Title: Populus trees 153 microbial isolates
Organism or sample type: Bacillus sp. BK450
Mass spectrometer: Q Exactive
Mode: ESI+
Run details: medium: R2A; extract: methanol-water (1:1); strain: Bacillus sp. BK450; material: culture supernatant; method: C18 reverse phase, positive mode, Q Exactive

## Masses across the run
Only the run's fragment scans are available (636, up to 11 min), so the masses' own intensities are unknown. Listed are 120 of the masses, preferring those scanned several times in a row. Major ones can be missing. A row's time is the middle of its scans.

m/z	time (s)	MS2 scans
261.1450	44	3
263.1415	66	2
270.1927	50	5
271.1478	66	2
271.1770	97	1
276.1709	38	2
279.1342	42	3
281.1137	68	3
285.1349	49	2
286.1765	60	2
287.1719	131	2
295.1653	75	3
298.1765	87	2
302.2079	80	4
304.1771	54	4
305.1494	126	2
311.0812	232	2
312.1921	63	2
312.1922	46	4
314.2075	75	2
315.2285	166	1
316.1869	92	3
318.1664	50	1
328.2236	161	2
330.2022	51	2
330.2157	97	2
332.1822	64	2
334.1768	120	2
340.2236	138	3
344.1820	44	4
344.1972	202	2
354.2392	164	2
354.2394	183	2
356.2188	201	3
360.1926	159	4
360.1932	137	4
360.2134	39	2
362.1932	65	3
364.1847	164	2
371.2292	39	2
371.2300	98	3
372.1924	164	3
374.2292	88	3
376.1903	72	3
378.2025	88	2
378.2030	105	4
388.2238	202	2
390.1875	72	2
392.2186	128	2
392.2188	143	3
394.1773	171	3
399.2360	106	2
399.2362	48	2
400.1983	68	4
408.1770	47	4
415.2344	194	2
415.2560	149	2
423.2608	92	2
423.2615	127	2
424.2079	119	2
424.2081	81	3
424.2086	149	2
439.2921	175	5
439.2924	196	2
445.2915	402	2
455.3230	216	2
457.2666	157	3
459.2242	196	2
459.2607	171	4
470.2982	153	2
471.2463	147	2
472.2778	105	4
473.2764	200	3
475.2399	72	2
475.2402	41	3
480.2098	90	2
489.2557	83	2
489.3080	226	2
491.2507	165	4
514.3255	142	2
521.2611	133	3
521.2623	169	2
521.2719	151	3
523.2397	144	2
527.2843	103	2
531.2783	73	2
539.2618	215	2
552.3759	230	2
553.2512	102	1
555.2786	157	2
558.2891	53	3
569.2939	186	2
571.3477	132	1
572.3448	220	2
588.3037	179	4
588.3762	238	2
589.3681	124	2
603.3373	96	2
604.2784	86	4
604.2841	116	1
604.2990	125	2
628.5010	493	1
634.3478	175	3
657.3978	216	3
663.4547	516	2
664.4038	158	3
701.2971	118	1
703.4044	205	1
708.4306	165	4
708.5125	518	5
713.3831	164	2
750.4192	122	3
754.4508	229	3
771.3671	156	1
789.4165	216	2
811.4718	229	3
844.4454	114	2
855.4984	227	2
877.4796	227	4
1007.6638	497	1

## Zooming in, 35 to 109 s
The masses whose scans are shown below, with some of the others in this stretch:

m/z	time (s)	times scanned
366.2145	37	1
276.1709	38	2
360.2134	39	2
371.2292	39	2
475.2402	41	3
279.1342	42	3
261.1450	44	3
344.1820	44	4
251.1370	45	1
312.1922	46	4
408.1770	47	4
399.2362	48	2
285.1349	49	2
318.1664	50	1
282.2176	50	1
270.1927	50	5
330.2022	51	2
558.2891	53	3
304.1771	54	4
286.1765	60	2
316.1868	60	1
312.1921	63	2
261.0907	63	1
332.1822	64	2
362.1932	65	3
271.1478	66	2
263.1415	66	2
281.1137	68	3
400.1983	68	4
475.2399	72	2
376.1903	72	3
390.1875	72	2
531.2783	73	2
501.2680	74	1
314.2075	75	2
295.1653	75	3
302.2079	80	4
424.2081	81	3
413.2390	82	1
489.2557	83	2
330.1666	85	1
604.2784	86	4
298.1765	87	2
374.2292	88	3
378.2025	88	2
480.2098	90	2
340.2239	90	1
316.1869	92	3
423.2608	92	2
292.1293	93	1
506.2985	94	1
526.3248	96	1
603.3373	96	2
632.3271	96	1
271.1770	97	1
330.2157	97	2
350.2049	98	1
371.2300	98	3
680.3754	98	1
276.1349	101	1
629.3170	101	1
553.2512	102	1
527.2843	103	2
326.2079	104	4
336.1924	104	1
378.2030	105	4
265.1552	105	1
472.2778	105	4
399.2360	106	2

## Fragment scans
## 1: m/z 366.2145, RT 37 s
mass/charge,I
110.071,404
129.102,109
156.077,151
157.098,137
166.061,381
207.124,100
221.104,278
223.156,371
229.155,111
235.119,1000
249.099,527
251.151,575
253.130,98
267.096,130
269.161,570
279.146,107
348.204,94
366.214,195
Likely formula C17H27N5O4 ([M+H]+, ion C17H28N5O4+).
Assigned peaks: 110.071 = C5H8N3+ | 156.077 = C6H10N3O2+ | 157.098 = C7H13N2O2+ | 166.061 = C7H8N3O2+ | 207.124 = C10H15N4O+ | 221.104 = C10H13N4O2+ | 223.156 = C11H19N4O+ | 229.155 = C11H21N2O3+ | 235.119 = C11H15N4O2+ | 249.099 = C11H13N4O3+ | 251.151 = C12H19N4O2+ | 253.130 = C11H17N4O3+ | 267.096 = C10H13N5O4+• | 269.161 = C12H21N4O3+ | 279.146 = C13H19N4O3+ | 348.204 = C17H26N5O3+ | 366.214 = precursor
Ranked candidates for C17H27N5O4 [M+H]+: CC(C)CC(NC(=O)C(Cc1cnc[nH]1)NC(=O)C1CCCN1)C(=O)O (11%) | CCC(C)C(NC(=O)C(Cc1cnc[nH]1)NC(=O)C1CCCN1)C(=O)O (6%) | something else (83%)

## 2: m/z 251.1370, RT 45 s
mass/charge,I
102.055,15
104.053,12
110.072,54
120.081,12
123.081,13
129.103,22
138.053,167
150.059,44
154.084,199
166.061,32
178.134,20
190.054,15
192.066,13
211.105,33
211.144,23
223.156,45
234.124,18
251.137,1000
Tentative composition C11H20N2NaO3+. Class: Carboxylic acids and derivatives.
Assigned peaks: 102.055 = C4H8NO2+ | 120.081 = C8H10N+ | 123.081 = C8H11O+ | 138.053 = C5H9NNaO2+ | 154.084 = C6H13NNaO2+ | 211.105 = C8H16N2NaO3+ | 211.144 = C11H19N2O2+ | 251.137 = precursor
Ranked candidates for C11H20N2O3 [M+Na]+: Leucylproline, CC(C)CC(N)C(=O)N1CCCC1C(=O)O (21%) | H-Ile-Pro-OH, CCC(C)C(N)C(=O)N1CCCC1C(=O)O (6%) | something else (73%)

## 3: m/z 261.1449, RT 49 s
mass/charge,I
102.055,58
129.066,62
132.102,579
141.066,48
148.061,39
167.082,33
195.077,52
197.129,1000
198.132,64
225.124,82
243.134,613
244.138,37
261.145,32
Tentatively Glu-Leu, CC(C)CC(NC(=O)C(N)CCC(=O)O)C(=O)O or a related isomer (C11H20N2O5, [M+H]+). Class: Carboxylic acids and derivatives.
Assigned peaks: 102.055 = C4H8NO2+ | 129.066 = C5H9N2O2+ | 132.102 = C6H14NO2+ | 141.066 = C6H9N2O2+ | 195.077 = C9H11N2O3+ | 197.129 = C10H17N2O2+ | 225.124 = C11H17N2O3+ | 243.134 = C11H19N2O4+ | 261.145 = precursor
Ranked candidates for C11H20N2O5 [M+H]+: Glu-Leu, CC(C)CC(NC(=O)C(N)CCC(=O)O)C(=O)O (34%) | glutamylisoleucine, CCC(C)C(NC(=O)C(N)CCC(=O)O)C(=O)O (5%) | something else (61%)

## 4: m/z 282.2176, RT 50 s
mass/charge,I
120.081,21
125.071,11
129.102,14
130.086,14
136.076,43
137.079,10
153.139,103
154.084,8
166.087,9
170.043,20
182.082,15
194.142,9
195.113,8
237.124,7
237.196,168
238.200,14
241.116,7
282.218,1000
Mass differences fit CH3NO to 237.196. By mass alone: 153.139 C9H17N2+, 136.076 C8H10NO+, 130.086 C6H12NO2+, 125.071 C6H9N2O+, 120.081 C8H10N+. Commonly read as 136.076 (tyrosine immonium), though other structures fit. Formula candidates: C15H28N3O2+ 0.19. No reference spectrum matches.

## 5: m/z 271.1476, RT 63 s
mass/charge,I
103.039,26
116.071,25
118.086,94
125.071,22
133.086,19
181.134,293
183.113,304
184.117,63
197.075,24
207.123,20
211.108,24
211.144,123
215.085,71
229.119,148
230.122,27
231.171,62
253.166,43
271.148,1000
Mass differences fit C4H8 to 215.085. By mass alone: 125.071 C6H9N2O+, 118.086 C5H12NO2+, 116.071 C5H10NO2+. No formula scored well. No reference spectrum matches.

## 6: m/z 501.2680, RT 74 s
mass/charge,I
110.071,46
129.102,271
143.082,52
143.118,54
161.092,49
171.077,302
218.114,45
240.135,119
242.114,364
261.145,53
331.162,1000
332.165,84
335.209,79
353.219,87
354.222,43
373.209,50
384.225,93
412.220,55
Tentative composition C21H37N6O8+. This spectrum alone may not be enough to confirm it.
Assigned peaks: 110.071 = C5H8N3+ | 143.082 = C6H11N2O2+ | 143.118 = C7H15N2O+ | 161.092 = C6H13N2O3+ | 171.077 = C7H11N2O3+ | 218.114 = C8H16N3O4+ | 240.135 = C11H18N3O3+ | 242.114 = C10H16N3O4+ | 261.145 = C11H21N2O5+ | 331.162 = C13H23N4O6+ | 335.209 = C17H27N4O3+ | 373.209 = C16H29N4O6+ | 384.225 = C17H30N5O5+ | 412.220 = C18H30N5O6+

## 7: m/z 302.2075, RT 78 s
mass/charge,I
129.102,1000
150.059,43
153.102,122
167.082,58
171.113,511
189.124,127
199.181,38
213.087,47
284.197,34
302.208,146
Likely formula C14H27N3O4 ([M+H]+, ion C14H28N3O4+). Class: Carboxylic acids and derivatives.
Assigned peaks: 153.102 = C8H13N2O+ | 171.113 = C8H15N2O2+ | 189.124 = C8H17N2O3+ | 302.208 = precursor
Ranked candidates for C14H27N3O4 [M+H]+: CC(=O)NC(CCCCN)C(=O)NC(CC(C)C)C(=O)O (in silico) (8%) | CCC(C)C(NC(=O)C(CCCCN)NC(C)=O)C(=O)O (in silico) (3%) | something else (89%)

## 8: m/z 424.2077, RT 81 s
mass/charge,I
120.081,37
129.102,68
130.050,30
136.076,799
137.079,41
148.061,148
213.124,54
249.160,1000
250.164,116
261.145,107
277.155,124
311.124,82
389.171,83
Likely formula C20H29N3O7 ([M+H]+, ion C20H30N3O7+). Class: Polypeptides.
Assigned peaks: 136.076 = C8H10NO+ | 148.061 = C5H10NO4+ | 213.124 = C10H17N2O3+ | 249.160 = C14H21N2O2+ | 261.145 = C11H21N2O5+ | 277.155 = C15H21N2O3+ | 311.124 = C14H19N2O6+ | 389.171 = C20H25N2O6+
Ranked candidates for C20H29N3O7 [M+H]+: Tyr-Leu-Glu, CC(C)CC(NC(=O)C(N)Cc1ccc(O)cc1)C(=O)NC(CCC(=O)O)C(=O)O (10%) | Leu-Tyr-Glu, CC(C)CC(N)C(=O)NC(Cc1ccc(O)cc1)C(=O)NC(CCC(=O)O)C(=O)O (4%) | something else (86%)

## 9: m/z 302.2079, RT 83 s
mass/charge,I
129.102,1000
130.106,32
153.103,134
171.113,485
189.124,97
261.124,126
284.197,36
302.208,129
Likely formula C14H27N3O4 ([M+H]+, ion C14H28N3O4+). Class: Carboxylic acids and derivatives.
Assigned peaks: 153.103 = C8H13N2O+ | 171.113 = C8H15N2O2+ | 189.124 = C8H17N2O3+ | 302.208 = precursor
Ranked candidates for C14H27N3O4 [M+H]+: CC(=O)NC(CCCCN)C(=O)NC(CC(C)C)C(=O)O (in silico) (8%) | CCC(C)C(NC(=O)C(CCCCN)NC(C)=O)C(=O)O (in silico) (3%) | something else (89%)

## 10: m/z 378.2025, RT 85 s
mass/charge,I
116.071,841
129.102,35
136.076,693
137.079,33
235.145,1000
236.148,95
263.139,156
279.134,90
Tentatively Tyr-Val-Pro, CC(C)C(NC(=O)C(N)Cc1ccc(O)cc1)C(=O)N1CCCC1C(=O)O or a related isomer (C19H27N3O5, [M+H]+). Class: Carboxylic acids and derivatives.
Assigned peaks: 116.071 = C5H10NO2+ | 136.076 = C8H10NO+ | 235.145 = C13H19N2O2+ | 263.139 = C14H19N2O3+ | 279.134 = C14H19N2O4+

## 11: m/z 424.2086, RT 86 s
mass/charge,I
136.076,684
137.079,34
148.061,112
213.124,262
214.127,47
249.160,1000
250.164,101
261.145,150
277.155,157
Likely formula C20H29N3O7 ([M+H]+, ion C20H30N3O7+). Class: Polypeptides.
Assigned peaks: 136.076 = C8H10NO+ | 148.061 = C5H10NO4+ | 213.124 = C10H17N2O3+ | 249.160 = C14H21N2O2+ | 261.145 = C11H21N2O5+ | 277.155 = C15H21N2O3+
Ranked candidates for C20H29N3O7 [M+H]+: Tyr-Leu-Glu, CC(C)CC(NC(=O)C(N)Cc1ccc(O)cc1)C(=O)NC(CCC(=O)O)C(=O)O (10%) | Leu-Tyr-Glu, CC(C)CC(N)C(=O)NC(Cc1ccc(O)cc1)C(=O)NC(CCC(=O)O)C(=O)O (4%) | something else (86%)

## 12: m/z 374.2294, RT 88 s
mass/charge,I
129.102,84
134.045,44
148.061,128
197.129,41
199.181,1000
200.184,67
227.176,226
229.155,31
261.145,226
Likely formula C17H31N3O6 ([M+H]+, ion C17H32N3O6+).
Assigned peaks: 134.045 = C4H8NO4+ | 148.061 = C5H10NO4+ | 197.129 = C10H17N2O2+ | 199.181 = C11H23N2O+ | 227.176 = C12H23N2O2+ | 261.145 = C11H21N2O5+
Ranked candidates for C17H31N3O6 [M+H]+: Leu-Leu-Glu, CC(C)CC(N)C(=O)NC(CC(C)C)C(=O)NC(CCC(=O)O)C(=O)O (15%) | Ile-Ile-Glu, CCC(C)C(N)C(=O)NC(C(=O)NC(CCC(=O)O)C(=O)O)C(C)CC (6%) | Ile-Leu-Glu, CCC(C)C(N)C(=O)NC(CC(C)C)C(=O)NC(CCC(=O)O)C(=O)O (4%) | Leu-Ile-Glu, CCC(C)C(NC(=O)C(N)CC(C)C)C(=O)NC(CCC(=O)O)C(=O)O (3%) | something else (72%)

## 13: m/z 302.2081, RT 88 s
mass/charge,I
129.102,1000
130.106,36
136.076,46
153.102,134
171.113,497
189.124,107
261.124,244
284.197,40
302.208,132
Likely formula C14H27N3O4 ([M+H]+, ion C14H28N3O4+). Class: Carboxylic acids and derivatives.
Assigned peaks: 136.076 = C8H10NO+ | 153.102 = C8H13N2O+ | 171.113 = C8H15N2O2+ | 189.124 = C8H17N2O3+ | 284.197 = C14H26N3O3+ | 302.208 = precursor
Ranked candidates for C14H27N3O4 [M+H]+: CC(=O)NC(CCCCN)C(=O)NC(CC(C)C)C(=O)O (in silico) (8%) | CCC(C)C(NC(=O)C(CCCCN)NC(C)=O)C(=O)O (in silico) (3%) | something else (89%)

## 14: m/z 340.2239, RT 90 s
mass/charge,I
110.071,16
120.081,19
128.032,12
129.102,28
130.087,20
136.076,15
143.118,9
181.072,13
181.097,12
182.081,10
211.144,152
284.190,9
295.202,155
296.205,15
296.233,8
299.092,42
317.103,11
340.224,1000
Tentative composition C17H30N3O4+.
Assigned peaks: 110.071 = C5H8N3+ | 120.081 = C8H10N+ | 130.087 = C6H12NO2+ | 136.076 = C8H10NO+ | 143.118 = C7H15N2O+ | 181.097 = C9H13N2O2+ | 182.081 = C9H12NO3+ | 211.144 = C11H19N2O2+ | 295.202 = C16H27N2O3+ | 296.233 = C16H30N3O2+ | 340.224 = precursor

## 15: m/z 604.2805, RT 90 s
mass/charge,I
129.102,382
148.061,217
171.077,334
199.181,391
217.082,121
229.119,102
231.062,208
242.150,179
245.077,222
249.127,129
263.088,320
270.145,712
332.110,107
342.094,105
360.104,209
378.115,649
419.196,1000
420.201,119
Likely formula C25H41N5O12 ([M+H]+, ion C25H42N5O12+). This scan alone may not settle the call.
Assigned peaks: 148.061 = C5H10NO4+ | 171.077 = C7H11N2O3+ | 199.181 = C11H23N2O+ | 217.082 = C8H13N2O5+ | 229.119 = C10H17N2O4+ | 231.062 = C8H11N2O6+ | 242.150 = C11H20N3O3+ | 245.077 = C9H13N2O6+ | 249.127 = C18H17O+ | 263.088 = C9H15N2O7+ | 270.145 = C12H20N3O4+ | 332.110 = C12H18N3O8+ | 342.094 = C13H16N3O8+ | 360.104 = C13H18N3O9+ | 378.115 = C13H20N3O10+

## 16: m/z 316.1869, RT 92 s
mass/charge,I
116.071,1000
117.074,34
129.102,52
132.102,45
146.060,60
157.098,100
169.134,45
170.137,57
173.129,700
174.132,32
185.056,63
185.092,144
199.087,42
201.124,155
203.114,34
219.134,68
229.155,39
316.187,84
Tentatively Leu-Ser-Pro, CC(C)CC(N)C(=O)NC(CO)C(=O)N1CCCC1C(=O)O or a related isomer (C14H25N3O5, [M+H]+). Class: Carboxylic acids and derivatives.
Assigned peaks: 116.071 = C5H10NO2+ | 132.102 = C6H14NO2+ | 146.060 = C9H8NO+ | 157.098 = C7H13N2O2+ | 169.134 = C9H17N2O+ | 173.129 = C8H17N2O2+ | 185.056 = C7H9N2O4+ | 185.092 = C8H13N2O3+ | 199.087 = C12H11N2O+ | 201.124 = C9H17N2O3+ | 219.134 = C9H19N2O4+ | 316.187 = precursor

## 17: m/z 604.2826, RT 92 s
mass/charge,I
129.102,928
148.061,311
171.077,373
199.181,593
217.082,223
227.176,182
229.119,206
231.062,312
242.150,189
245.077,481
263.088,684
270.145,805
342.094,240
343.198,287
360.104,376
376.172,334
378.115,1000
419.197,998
Likely formula C25H41N5O12 ([M+H]+, ion C25H42N5O12+). Class: Carboxylic acids and derivatives. This scan alone may not settle the call.
Assigned peaks: 148.061 = C5H10NO4+ | 171.077 = C7H11N2O3+ | 199.181 = C11H23N2O+ | 217.082 = C8H13N2O5+ | 227.176 = C12H23N2O2+ | 229.119 = C10H17N2O4+ | 231.062 = C8H11N2O6+ | 242.150 = C11H20N3O3+ | 245.077 = C9H13N2O6+ | 263.088 = C9H15N2O7+ | 270.145 = C12H20N3O4+ | 342.094 = C13H16N3O8+ | 343.198 = C15H27N4O5+ | 360.104 = C13H18N3O9+ | 376.172 = C15H26N3O8+ | 378.115 = C13H20N3O10+

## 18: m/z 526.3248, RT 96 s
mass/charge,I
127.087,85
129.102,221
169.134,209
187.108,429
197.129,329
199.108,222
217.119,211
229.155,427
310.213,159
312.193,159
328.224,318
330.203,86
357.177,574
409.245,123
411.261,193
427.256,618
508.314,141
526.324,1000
Mass differences fit H2O to 508.314. By mass alone: 169.134 C9H17N2O+, 127.087 C6H11N2O+. Formula candidates: C25H44N5O7+ 0.27. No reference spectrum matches.

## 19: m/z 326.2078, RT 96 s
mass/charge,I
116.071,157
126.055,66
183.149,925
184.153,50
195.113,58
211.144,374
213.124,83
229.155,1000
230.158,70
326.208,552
Likely formula C16H27N3O4 ([M+H]+, ion C16H28N3O4+). Class: Polypeptides.
Assigned peaks: 116.071 = C5H10NO2+ | 126.055 = C6H8NO2+ | 183.149 = C10H19N2O+ | 195.113 = C10H15N2O2+ | 211.144 = C11H19N2O2+ | 213.124 = C10H17N2O3+ | 229.155 = C11H21N2O3+ | 326.208 = precursor
Ranked candidates for C16H27N3O4 [M+H]+: Pro-Ile-Pro, CCC(C)C(NC(=O)C1CCCN1)C(=O)N1CCCC1C(=O)O (20%) | Pro-Pro-Ile, CCC(C)C(NC(=O)C1CCCN1C(=O)C1CCCN1)C(=O)O (11%) | Pro-Leu-Pro, CC(C)CC(NC(=O)C1CCCN1)C(=O)N1CCCC1C(=O)O (8%) | Pro-Pro-Leu, CC(C)CC(NC(=O)C1CCCN1C(=O)C1CCCN1)C(=O)O (5%) | something else (56%)

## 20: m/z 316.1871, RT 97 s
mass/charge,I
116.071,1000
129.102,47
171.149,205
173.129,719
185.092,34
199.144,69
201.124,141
Tentatively Ile-Ser-Pro, CCC(C)C(N)C(=O)NC(CO)C(=O)N1CCCC1C(=O)O or a related isomer (C14H25N3O5, [M+H]+). Class: Carboxylic acids and derivatives.
Assigned peaks: 116.071 = C5H10NO2+ | 171.149 = C9H19N2O+ | 173.129 = C8H17N2O2+ | 199.144 = C10H19N2O2+ | 201.124 = C9H17N2O3+

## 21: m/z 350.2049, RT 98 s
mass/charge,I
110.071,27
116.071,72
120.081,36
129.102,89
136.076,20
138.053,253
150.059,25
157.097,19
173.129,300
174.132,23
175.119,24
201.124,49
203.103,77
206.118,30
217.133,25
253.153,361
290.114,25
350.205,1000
Likely formula C16H29N3O4 ([M+Na]+, ion C16H29N3NaO4+). Class: Carboxylic acids and derivatives. This ion alone may not settle the call.
Assigned peaks: 110.071 = C5H8N3+ | 116.071 = C5H10NO2+ | 120.081 = C8H10N+ | 136.076 = C8H10NO+ | 138.053 = C5H9NNaO2+ | 157.097 = C7H13N2O2+ | 173.129 = C8H17N2O2+ | 201.124 = C9H17N2O3+ | 203.103 = C8H15N2O4+ | 206.118 = C12H16NO2+ | 217.133 = C13H17N2O+ | 253.153 = C11H22N2NaO3+ | 350.205 = precursor

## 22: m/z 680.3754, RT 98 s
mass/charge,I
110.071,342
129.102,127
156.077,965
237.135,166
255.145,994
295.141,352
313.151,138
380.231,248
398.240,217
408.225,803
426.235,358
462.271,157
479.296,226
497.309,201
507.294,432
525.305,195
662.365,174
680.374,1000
Likely formula C30H49N9O9 ([M+H]+, ion C30H50N9O9+).
Assigned peaks: 110.071 = C5H8N3+ | 156.077 = C6H10N3O2+ | 255.145 = C11H19N4O3+ | 497.309 = C23H41N6O6+ | 507.294 = C24H39N6O6+ | 525.305 = C24H41N6O7+ | 662.365 = C30H48N9O8+ | 680.374 = precursor

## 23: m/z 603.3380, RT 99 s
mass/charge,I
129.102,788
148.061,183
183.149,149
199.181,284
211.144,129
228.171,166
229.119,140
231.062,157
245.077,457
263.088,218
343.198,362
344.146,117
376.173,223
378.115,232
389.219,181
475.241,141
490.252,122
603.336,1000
Likely formula C26H46N6O10 ([M+H]+, ion C26H47N6O10+).
Assigned peaks: 148.061 = C5H10NO4+ | 183.149 = C10H19N2O+ | 199.181 = C11H23N2O+ | 211.144 = C11H19N2O2+ | 228.171 = C11H22N3O2+ | 229.119 = C10H17N2O4+ | 231.062 = C8H11N2O6+ | 245.077 = C9H13N2O6+ | 263.088 = C9H15N2O7+ | 343.198 = C15H27N4O5+ | 344.146 = C14H22N3O7+ | 378.115 = C13H20N3O10+ | 389.219 = C19H33O8+ | 475.241 = C20H35N4O9+ | 490.252 = C20H36N5O9+ | 603.336 = precursor

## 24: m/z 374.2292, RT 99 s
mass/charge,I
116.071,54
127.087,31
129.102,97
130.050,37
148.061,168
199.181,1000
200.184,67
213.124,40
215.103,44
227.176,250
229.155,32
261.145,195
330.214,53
Likely formula C17H31N3O6 ([M+H]+, ion C17H32N3O6+).
Assigned peaks: 116.071 = C5H10NO2+ | 148.061 = C5H10NO4+ | 199.181 = C11H23N2O+ | 213.124 = C10H17N2O3+ | 215.103 = C9H15N2O4+ | 227.176 = C12H23N2O2+ | 261.145 = C11H21N2O5+
Ranked candidates for C17H31N3O6 [M+H]+: Leu-Leu-Glu, CC(C)CC(N)C(=O)NC(CC(C)C)C(=O)NC(CCC(=O)O)C(=O)O (15%) | Ile-Ile-Glu, CCC(C)C(N)C(=O)NC(C(=O)NC(CCC(=O)O)C(=O)O)C(C)CC (6%) | Ile-Leu-Glu, CCC(C)C(N)C(=O)NC(CC(C)C)C(=O)NC(CCC(=O)O)C(=O)O (4%) | Leu-Ile-Glu, CCC(C)C(NC(=O)C(N)CC(C)C)C(=O)NC(CCC(=O)O)C(=O)O (3%) | something else (72%)

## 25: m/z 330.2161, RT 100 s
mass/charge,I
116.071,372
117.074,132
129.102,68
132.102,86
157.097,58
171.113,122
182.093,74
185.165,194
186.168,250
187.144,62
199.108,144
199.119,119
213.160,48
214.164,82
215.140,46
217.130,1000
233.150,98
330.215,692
By mass alone: 171.113 C8H15N2O2+, 157.097 C7H13N2O2+, 132.102 C6H14NO2+, 116.071 C5H10NO2+. No formula scored well. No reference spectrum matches.

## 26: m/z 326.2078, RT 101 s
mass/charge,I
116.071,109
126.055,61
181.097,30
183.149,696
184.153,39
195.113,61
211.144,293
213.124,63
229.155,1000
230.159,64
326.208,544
Likely formula C16H27N3O4 ([M+H]+, ion C16H28N3O4+). Class: Polypeptides.
Assigned peaks: 116.071 = C5H10NO2+ | 126.055 = C6H8NO2+ | 183.149 = C10H19N2O+ | 195.113 = C10H15N2O2+ | 211.144 = C11H19N2O2+ | 213.124 = C10H17N2O3+ | 229.155 = C11H21N2O3+ | 326.208 = precursor
Ranked candidates for C16H27N3O4 [M+H]+: Pro-Ile-Pro, CCC(C)C(NC(=O)C1CCCN1)C(=O)N1CCCC1C(=O)O (20%) | Pro-Pro-Ile, CCC(C)C(NC(=O)C1CCCN1C(=O)C1CCCN1)C(=O)O (11%) | Pro-Leu-Pro, CC(C)CC(NC(=O)C1CCCN1)C(=O)N1CCCC1C(=O)O (8%) | Pro-Pro-Leu, CC(C)CC(NC(=O)C1CCCN1C(=O)C1CCCN1)C(=O)O (5%) | something else (56%)

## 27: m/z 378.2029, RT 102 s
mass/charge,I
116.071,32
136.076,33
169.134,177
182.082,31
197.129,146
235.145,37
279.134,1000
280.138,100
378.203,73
Tentatively Val-Pro-Tyr, CC(C)C(N)C(=O)N1CCCC1C(=O)NC(Cc1ccc(O)cc1)C(=O)O or a related isomer (C19H27N3O5, [M+H]+). Class: Carboxylic acids and derivatives.
Assigned peaks: 169.134 = C9H17N2O+ | 197.129 = C10H17N2O2+ | 279.134 = C14H19N2O4+ | 378.203 = precursor

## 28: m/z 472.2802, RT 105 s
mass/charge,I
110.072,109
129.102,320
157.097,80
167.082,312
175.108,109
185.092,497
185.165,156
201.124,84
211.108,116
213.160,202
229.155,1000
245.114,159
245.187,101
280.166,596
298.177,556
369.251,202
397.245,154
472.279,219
By mass alone: 167.082 C8H11N2O2+, 157.097 C7H13N2O2+, 110.072 C5H8N3+. Formula candidates: C26H38N3O5+ 0.36. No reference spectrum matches.

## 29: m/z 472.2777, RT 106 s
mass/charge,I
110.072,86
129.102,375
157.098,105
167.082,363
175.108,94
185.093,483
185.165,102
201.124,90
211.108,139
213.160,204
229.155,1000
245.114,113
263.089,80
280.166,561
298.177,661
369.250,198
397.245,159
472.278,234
Tentative composition C21H38N5O7+.
Assigned peaks: 110.072 = C5H8N3+ | 157.098 = C7H13N2O2+ | 167.082 = C8H11N2O2+ | 175.108 = C7H15N2O3+ | 185.093 = C8H13N2O3+ | 185.165 = C10H21N2O+ | 201.124 = C9H17N2O3+ | 211.108 = C10H15N2O3+ | 213.160 = C11H21N2O2+ | 229.155 = C11H21N2O3+ | 245.114 = C10H17N2O5+ | 263.089 = C9H15N2O7+ | 280.166 = C14H22N3O3+ | 298.177 = C14H24N3O4+ | 369.250 = C18H33N4O4+ | 397.245 = C19H33N4O5+ | 472.278 = precursor

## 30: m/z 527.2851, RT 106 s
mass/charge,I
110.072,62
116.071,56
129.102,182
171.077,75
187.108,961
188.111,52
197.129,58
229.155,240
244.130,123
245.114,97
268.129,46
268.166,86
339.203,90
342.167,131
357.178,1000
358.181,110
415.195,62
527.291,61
Likely formula C23H38N6O8 ([M+H]+, ion C23H39N6O8+). This scan alone may not settle the call.
Assigned peaks: 110.072 = C5H8N3+ | 116.071 = C5H10NO2+ | 171.077 = C7H11N2O3+ | 187.108 = C8H15N2O3+ | 197.129 = C10H17N2O2+ | 229.155 = C11H21N2O3+ | 244.130 = C10H18N3O4+ | 245.114 = C10H17N2O5+ | 268.129 = C12H18N3O4+ | 268.166 = C13H22N3O3+ | 342.167 = C15H24N3O6+ | 357.178 = C15H25N4O6+ | 415.195 = C16H27N6O7+

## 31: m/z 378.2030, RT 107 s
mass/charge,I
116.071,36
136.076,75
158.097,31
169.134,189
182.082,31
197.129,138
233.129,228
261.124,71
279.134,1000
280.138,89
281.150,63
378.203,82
Tentatively Val-Pro-Tyr, CC(C)C(N)C(=O)N1CCCC1C(=O)NC(Cc1ccc(O)cc1)C(=O)O or a related isomer (C19H27N3O5, [M+H]+). Class: Carboxylic acids and derivatives.
Assigned peaks: 136.076 = C8H10NO+ | 169.134 = C9H17N2O+ | 197.129 = C10H17N2O2+ | 233.129 = C13H17N2O2+ | 261.124 = C14H17N2O3+ | 279.134 = C14H19N2O4+ | 281.150 = C14H21N2O4+ | 378.203 = precursor

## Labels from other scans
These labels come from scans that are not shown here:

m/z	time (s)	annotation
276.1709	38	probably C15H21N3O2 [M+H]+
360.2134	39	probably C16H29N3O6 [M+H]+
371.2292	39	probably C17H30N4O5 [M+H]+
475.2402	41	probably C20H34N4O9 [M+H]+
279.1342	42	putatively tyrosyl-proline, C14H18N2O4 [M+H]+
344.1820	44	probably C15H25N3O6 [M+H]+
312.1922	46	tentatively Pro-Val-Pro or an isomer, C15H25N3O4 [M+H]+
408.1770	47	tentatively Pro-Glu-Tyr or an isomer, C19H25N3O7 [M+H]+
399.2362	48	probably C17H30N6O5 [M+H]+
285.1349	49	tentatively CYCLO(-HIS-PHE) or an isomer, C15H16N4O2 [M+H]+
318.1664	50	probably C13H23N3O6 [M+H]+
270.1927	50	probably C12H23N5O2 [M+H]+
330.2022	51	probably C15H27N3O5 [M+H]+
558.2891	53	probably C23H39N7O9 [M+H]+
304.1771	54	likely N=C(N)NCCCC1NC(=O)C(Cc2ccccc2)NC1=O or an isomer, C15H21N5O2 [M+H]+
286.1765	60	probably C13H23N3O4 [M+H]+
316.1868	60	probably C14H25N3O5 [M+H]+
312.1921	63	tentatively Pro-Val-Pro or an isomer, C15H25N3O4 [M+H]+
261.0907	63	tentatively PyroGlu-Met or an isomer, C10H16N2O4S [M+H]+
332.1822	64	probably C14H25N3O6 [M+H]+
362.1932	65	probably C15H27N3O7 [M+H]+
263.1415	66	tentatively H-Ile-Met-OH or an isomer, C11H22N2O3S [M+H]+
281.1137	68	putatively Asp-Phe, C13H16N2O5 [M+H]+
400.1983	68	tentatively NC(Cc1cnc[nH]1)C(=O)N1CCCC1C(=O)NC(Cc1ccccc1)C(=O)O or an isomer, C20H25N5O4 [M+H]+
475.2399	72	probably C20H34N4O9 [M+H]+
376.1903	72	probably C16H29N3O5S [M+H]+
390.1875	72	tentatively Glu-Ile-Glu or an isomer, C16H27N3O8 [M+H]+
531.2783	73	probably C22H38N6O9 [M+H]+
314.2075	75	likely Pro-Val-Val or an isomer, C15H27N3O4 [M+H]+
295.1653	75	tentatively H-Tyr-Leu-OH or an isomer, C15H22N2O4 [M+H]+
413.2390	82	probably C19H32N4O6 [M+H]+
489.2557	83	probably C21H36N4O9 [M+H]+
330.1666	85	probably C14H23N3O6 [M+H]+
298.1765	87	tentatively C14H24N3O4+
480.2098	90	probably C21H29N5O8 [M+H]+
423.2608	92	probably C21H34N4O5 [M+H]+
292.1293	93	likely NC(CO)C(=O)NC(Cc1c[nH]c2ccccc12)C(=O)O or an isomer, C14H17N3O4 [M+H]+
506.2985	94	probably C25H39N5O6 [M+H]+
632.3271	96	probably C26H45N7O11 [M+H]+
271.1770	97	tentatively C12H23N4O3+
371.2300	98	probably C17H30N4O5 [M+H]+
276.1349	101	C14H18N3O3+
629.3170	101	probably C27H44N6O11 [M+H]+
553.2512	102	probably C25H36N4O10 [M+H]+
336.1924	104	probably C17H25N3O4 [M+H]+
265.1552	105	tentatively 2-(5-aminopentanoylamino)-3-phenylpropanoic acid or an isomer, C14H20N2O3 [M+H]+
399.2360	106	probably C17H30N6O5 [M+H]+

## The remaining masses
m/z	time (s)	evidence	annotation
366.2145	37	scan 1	probably C17H27N5O4 [M+H]+
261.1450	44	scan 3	tentatively Glu-Leu or an isomer, C11H20N2O5 [M+H]+
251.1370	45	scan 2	tentatively C11H20N2NaO3+
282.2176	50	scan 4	no label
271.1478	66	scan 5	no label
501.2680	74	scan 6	tentatively C21H37N6O8+
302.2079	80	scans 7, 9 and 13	probably C14H27N3O4 [M+H]+
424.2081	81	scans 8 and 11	probably C20H29N3O7 [M+H]+
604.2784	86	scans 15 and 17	probably C25H41N5O12 [M+H]+
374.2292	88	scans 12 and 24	probably C17H31N3O6 [M+H]+
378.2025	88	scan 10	tentatively Tyr-Val-Pro or an isomer, C19H27N3O5 [M+H]+
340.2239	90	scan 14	tentatively C17H30N3O4+
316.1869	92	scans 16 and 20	tentatively Leu-Ser-Pro or an isomer, C14H25N3O5 [M+H]+
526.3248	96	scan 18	no label
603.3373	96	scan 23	probably C26H46N6O10 [M+H]+
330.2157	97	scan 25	no label
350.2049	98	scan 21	probably C16H29N3O4 [M+Na]+
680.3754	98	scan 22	probably C30H49N9O9 [M+H]+
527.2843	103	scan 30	probably C23H38N6O8 [M+H]+
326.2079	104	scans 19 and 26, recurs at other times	probably C16H27N3O4 [M+H]+ (perhaps background, or a peak's tail)
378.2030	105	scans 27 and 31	tentatively Val-Pro-Tyr or an isomer, C19H27N3O5 [M+H]+
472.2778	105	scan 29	tentatively C21H38N5O7+